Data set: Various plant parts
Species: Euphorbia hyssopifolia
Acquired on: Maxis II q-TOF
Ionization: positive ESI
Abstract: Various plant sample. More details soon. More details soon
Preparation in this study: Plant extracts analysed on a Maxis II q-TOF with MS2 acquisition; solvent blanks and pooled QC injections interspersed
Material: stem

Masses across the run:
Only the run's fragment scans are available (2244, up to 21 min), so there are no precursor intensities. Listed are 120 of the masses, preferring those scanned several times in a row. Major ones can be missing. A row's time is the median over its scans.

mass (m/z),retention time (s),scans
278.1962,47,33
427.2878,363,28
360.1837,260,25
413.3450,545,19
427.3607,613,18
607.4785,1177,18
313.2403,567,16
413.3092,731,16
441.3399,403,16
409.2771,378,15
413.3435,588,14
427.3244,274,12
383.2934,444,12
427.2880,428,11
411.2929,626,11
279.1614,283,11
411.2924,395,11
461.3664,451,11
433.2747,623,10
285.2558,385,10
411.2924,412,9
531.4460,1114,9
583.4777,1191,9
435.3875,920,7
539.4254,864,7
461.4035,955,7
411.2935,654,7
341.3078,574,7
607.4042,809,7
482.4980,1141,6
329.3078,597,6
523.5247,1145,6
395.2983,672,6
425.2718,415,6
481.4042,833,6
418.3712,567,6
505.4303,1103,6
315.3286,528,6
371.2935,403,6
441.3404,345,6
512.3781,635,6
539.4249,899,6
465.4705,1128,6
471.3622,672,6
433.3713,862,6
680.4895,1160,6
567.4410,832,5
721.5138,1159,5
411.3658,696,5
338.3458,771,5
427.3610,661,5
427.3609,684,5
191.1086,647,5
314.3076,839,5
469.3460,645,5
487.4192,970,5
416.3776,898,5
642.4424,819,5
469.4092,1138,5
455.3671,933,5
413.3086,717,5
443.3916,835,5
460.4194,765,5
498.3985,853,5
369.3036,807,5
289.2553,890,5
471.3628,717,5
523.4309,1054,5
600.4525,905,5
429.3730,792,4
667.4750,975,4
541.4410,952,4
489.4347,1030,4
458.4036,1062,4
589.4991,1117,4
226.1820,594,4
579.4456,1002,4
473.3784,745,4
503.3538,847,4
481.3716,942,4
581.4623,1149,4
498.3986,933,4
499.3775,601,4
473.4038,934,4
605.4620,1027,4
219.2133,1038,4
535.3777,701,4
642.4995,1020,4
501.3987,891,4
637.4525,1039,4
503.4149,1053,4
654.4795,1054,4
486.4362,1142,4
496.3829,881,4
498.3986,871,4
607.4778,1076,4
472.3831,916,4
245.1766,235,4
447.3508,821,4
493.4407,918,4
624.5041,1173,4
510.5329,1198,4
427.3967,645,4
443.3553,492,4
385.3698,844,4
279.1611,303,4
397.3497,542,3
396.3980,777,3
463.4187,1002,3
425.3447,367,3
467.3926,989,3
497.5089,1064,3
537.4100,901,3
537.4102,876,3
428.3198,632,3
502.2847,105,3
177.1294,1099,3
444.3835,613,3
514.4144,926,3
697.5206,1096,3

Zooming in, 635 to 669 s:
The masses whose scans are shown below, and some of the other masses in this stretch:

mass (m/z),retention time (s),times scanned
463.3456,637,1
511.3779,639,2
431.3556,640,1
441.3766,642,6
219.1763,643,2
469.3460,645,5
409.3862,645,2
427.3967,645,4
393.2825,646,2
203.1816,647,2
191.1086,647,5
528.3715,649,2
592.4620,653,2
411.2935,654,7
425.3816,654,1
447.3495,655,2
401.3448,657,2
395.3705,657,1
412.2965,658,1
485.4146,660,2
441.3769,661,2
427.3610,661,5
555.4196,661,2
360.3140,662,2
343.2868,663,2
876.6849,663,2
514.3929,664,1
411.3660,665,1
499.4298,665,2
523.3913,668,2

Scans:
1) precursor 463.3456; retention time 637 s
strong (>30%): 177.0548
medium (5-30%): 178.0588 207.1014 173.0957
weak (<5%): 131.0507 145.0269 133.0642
Fragments: 207.1014 C12H15O3+, 177.0548 C10H9O3+. Ion formula probably C28H47O5+. Confidence 0.61.

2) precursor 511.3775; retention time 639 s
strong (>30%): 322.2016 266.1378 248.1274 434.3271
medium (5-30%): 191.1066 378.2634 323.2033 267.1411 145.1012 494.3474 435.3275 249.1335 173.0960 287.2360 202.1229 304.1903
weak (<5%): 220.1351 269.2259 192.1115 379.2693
Assigned ions: 434.3271 C26H44NO4+, 322.2016 C18H28NO4+, 266.1378 C14H20NO4+, 248.1274 C14H18NO3+. Ion formula probably C28H51N2O6+. Confidence 0.68.

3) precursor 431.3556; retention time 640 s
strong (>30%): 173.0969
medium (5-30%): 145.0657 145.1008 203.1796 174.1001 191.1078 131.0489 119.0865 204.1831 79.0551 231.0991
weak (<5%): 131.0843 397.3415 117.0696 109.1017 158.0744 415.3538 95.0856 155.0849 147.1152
Assigned ions: 203.1796 C15H23+, 173.0969 C12H13O+, 145.1008 C11H13+, 145.0657 C10H9O+. Ion formula probably C28H47O3+. Confidence 0.79.

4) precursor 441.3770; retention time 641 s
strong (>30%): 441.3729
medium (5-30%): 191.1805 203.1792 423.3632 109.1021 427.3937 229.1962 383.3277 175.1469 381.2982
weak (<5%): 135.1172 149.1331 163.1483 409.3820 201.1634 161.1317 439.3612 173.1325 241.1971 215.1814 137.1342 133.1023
Assigned product ions: 423.3632 C30H47O+, 203.1792 C15H23+, 191.1805 C14H23+. Composition C30H49O2+; not identified further. Confidence 1.00. Class: Prenol lipids.

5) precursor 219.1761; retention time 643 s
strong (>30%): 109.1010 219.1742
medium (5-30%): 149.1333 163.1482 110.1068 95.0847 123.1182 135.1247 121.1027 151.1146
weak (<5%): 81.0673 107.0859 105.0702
Assigned ions: 163.1482 C12H19+, 109.1010 C8H13+. Composition C15H23O+; not identified further. Confidence 1.00.
Chance of each structure for C15H22O [M+H]+: alpha-Sinensal, C=CC(C)=CCC=C(C)CCC=C(C)C=O (0.13); Muurolladie-3-One, CC1=CC2C(CC1=O)C(C)=CCC2C(C)C (0.06); something else (0.81)

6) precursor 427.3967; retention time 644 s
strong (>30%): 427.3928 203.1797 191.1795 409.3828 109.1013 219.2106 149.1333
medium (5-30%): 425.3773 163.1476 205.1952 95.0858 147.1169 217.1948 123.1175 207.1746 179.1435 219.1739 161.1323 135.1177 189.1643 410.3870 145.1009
Peaks explained: 409.3828 C30H49+, 203.1797 C15H23+, 191.1795 C14H23+. Composition C30H51O+; not identified further. Confidence 1.00. Class: Prenol lipids.

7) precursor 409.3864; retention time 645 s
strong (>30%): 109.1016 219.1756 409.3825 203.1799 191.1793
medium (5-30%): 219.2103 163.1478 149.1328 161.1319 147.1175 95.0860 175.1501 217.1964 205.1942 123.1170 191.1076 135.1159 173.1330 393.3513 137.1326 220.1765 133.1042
Assigned product ions: 203.1799 C15H23+, 191.1793 C14H23+, 109.1016 C8H13+. Composition C30H49+; not identified further. Confidence 0.99.

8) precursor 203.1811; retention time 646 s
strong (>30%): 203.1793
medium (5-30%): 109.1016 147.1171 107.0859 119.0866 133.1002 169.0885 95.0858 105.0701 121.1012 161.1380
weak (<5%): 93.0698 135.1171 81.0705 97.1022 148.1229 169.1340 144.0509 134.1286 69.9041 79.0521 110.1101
Assigned ions: 119.0866 C9H11+, 109.1016 C8H13+, 107.0859 C8H11+, 105.0701 C8H9+, 95.0858 C7H11+, 93.0698 C7H9+. Composition C15H23+; not identified further. Confidence 1.00.

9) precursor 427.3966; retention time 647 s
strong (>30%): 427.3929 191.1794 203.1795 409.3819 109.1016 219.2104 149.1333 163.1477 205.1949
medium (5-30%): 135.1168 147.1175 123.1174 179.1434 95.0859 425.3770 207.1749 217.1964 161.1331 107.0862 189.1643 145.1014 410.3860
Assigned ions: 409.3819 C30H49+, 203.1795 C15H23+, 191.1794 C14H23+. Composition C30H51O+; not identified further. Confidence 1.00.

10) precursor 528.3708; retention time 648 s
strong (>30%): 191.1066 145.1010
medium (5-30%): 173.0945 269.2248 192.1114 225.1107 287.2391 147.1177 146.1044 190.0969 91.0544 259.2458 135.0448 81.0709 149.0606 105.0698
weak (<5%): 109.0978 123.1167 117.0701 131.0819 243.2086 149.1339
Assigned ions: 191.1066 C12H15O2+, 145.1010 C11H13+, 135.0448 C8H7O2+, 91.0544 C7H7+. Ion formula probably C32H50NO5+. Confidence 0.65.

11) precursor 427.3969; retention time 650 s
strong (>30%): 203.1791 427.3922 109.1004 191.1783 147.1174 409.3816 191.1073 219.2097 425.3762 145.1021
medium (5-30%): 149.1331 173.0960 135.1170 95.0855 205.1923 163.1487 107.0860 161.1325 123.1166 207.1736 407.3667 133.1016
Fragment formulas: 409.3816 C30H49+, 203.1791 C15H23+, 109.1004 C8H13+. Likely formula C30H50O ([M+H]+, ion C30H51O+). Confidence 0.93. Class: Prenol lipids.

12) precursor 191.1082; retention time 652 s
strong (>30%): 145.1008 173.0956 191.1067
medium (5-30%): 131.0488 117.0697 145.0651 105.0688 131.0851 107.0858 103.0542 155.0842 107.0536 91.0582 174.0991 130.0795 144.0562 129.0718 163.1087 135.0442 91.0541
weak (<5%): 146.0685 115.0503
Assigned ions: 173.0956 C12H13O+, 145.1008 C11H13+, 131.0488 C9H7O+. Composition C12H15O2+; not identified further. Confidence 1.00.

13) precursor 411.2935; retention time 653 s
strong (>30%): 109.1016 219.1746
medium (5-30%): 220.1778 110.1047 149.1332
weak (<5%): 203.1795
Assigned ions: 219.1746 C15H23O+, 109.1016 C8H13+. Ion formula probably C27H39O3+. Confidence 0.82.

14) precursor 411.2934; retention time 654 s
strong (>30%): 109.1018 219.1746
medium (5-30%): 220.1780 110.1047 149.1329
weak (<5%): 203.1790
Peaks explained: 219.1746 C15H23O+, 109.1018 C8H13+. Ion formula probably C27H39O3+. Confidence 0.82.

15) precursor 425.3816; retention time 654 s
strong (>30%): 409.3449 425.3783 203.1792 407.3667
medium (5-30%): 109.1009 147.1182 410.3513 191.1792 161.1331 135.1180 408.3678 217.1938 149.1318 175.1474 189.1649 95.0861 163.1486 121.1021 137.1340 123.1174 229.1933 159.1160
Assigned ions: 407.3667 C30H47+, 203.1792 C15H23+. Composition C30H49O+; not identified further. Possibly formed in the source.

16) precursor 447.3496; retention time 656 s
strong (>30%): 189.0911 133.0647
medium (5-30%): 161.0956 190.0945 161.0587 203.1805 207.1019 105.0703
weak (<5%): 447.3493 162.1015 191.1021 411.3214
Assigned product ions: 189.0911 C12H13O2+, 161.0956 C11H13O+, 133.0647 C9H9O+. Ion formula probably C28H47O4+. Confidence 0.58.

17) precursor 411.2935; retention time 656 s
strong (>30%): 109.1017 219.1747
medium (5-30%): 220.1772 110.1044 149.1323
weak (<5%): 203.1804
Fragment formulas: 219.1747 C15H23O+, 203.1804 C15H23+, 109.1017 C8H13+. Ion formula probably C27H39O3+. Confidence 0.82.

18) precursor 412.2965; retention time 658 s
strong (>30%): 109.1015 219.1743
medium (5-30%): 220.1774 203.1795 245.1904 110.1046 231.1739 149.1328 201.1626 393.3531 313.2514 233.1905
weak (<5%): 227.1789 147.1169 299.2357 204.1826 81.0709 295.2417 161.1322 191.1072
Ion formula probably C27H39O3+. The selected precursor is its M+1 isotope peak. Confidence 0.77.

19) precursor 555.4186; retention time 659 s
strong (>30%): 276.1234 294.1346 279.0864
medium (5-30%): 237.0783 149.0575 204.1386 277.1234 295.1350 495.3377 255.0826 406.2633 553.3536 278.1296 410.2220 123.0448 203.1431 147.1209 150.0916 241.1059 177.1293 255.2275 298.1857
Ion formula probably C34H55N2O4+. This ion alone may not settle the call.

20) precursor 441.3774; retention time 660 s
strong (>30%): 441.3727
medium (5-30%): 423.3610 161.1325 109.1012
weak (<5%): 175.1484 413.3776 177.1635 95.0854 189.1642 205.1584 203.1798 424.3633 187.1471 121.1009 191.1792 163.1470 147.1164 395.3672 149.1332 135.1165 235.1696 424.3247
Peaks explained: 423.3610 C30H47O+, 161.1325 C12H17+, 109.1012 C8H13+. Composition C30H49O2+; not identified further. Confidence 1.00. Class: Prenol lipids.

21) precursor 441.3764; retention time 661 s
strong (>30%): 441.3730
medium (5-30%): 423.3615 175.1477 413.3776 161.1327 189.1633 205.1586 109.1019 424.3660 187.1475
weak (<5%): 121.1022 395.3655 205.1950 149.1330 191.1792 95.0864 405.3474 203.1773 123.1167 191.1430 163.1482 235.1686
Fragment formulas: 423.3615 C30H47O+, 413.3776 C29H49O+, 175.1477 C13H19+. Composition C30H49O2+; not identified further. Confidence 1.00.

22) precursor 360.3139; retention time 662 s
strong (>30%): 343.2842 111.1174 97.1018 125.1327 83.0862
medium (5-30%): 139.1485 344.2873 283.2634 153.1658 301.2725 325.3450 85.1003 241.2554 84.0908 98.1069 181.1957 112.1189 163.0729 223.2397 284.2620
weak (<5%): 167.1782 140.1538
Assigned product ions: 343.2842 C20H39O4+, 125.1327 C9H17+, 111.1174 C8H15+, 97.1018 C7H13+. Likely formula C20H38O4 ([M+NH4]+, ion C20H42NO4+). Confidence 0.98.

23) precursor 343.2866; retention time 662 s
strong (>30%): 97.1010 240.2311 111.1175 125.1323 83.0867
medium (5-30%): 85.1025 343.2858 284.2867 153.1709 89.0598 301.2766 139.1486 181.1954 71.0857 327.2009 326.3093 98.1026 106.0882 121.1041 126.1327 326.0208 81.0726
Comes out with scan 22, and together they fit one molecule, C20H38O4, as [M+NH4]+ there and [M+H]+ here. That would make the ion C20H39O4+.

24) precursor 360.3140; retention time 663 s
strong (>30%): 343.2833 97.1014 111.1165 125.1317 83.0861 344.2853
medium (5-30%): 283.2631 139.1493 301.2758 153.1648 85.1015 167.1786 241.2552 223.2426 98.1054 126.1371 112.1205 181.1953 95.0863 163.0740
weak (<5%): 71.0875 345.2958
Fragment formulas: 343.2833 C20H39O4+, 97.1014 C7H13+. Likely formula C20H38O4 ([M+NH4]+, ion C20H42NO4+). Confidence 0.98.

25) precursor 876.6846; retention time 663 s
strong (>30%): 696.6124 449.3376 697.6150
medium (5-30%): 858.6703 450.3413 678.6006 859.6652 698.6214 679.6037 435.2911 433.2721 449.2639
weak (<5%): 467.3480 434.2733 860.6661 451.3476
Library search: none. No formula scored well. Precursor loses H2O to 858.6703, C6H12O6 to 696.6124.

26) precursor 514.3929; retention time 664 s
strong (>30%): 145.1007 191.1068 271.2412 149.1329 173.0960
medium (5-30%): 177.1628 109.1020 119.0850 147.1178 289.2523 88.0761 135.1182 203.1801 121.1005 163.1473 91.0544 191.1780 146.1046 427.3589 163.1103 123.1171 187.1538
Assigned product ions: 271.2412 C20H31+, 191.1068 C12H15O2+, 173.0960 C12H13O+, 145.1007 C11H13+. Ion formula probably C32H52NO4+. Confidence 0.83.

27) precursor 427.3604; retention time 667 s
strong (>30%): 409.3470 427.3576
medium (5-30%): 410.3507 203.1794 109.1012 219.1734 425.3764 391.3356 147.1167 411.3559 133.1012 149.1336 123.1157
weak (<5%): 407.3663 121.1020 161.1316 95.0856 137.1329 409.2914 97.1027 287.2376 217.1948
Fragments: 409.3470 C29H45O+, 203.1794 C15H23+, 109.1012 C8H13+. Likely formula C29H46O2 ([M+H]+, ion C29H47O2+). Confidence 0.82.

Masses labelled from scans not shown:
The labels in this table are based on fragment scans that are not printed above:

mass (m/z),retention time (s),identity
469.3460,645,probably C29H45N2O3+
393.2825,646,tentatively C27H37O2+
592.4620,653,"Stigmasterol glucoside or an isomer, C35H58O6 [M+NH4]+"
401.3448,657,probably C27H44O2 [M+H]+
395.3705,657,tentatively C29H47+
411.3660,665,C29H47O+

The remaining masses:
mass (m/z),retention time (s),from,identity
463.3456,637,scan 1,tentatively C28H47O5+
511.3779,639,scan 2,tentatively C28H51N2O6+
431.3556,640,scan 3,tentatively C28H47O3+
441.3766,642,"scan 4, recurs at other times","C30H49O2+ (perhaps background, or a peak's tail)"
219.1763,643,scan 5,C15H23O+
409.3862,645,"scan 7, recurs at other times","C30H49+ (perhaps background, or a peak's tail)"
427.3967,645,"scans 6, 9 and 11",probably C30H50O [M+H]+
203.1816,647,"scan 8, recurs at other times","C15H23+ (perhaps background, or a peak's tail)"
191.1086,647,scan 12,C12H15O2+
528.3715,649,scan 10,tentatively C32H50NO5+
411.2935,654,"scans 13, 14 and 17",tentatively C27H39O3+
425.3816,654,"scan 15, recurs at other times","probably C30H49O+ (perhaps background, or a peak's tail)"
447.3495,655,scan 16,tentatively C28H47O4+
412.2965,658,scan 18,perhaps an isotope peak of C27H39O3+
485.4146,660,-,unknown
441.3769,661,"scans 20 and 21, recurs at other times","C30H49O2+ (perhaps background, or a peak's tail)"
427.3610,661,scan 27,probably C29H46O2 [M+H]+
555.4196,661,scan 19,tentatively C34H55N2O4+
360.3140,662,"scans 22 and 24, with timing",probably [M+NH4]+ of the molecule that gives 343.2868 (C20H38O4)
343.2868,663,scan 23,probably C20H38O4 [M+H]+
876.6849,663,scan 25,unknown
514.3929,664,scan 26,tentatively C32H52NO4+
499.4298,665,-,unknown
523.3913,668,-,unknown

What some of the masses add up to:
- At 663 s, 2 masses probably come from one molecule, C20H38O4: 343.2868 [M+H]+ and 360.3140 [M+NH4]+.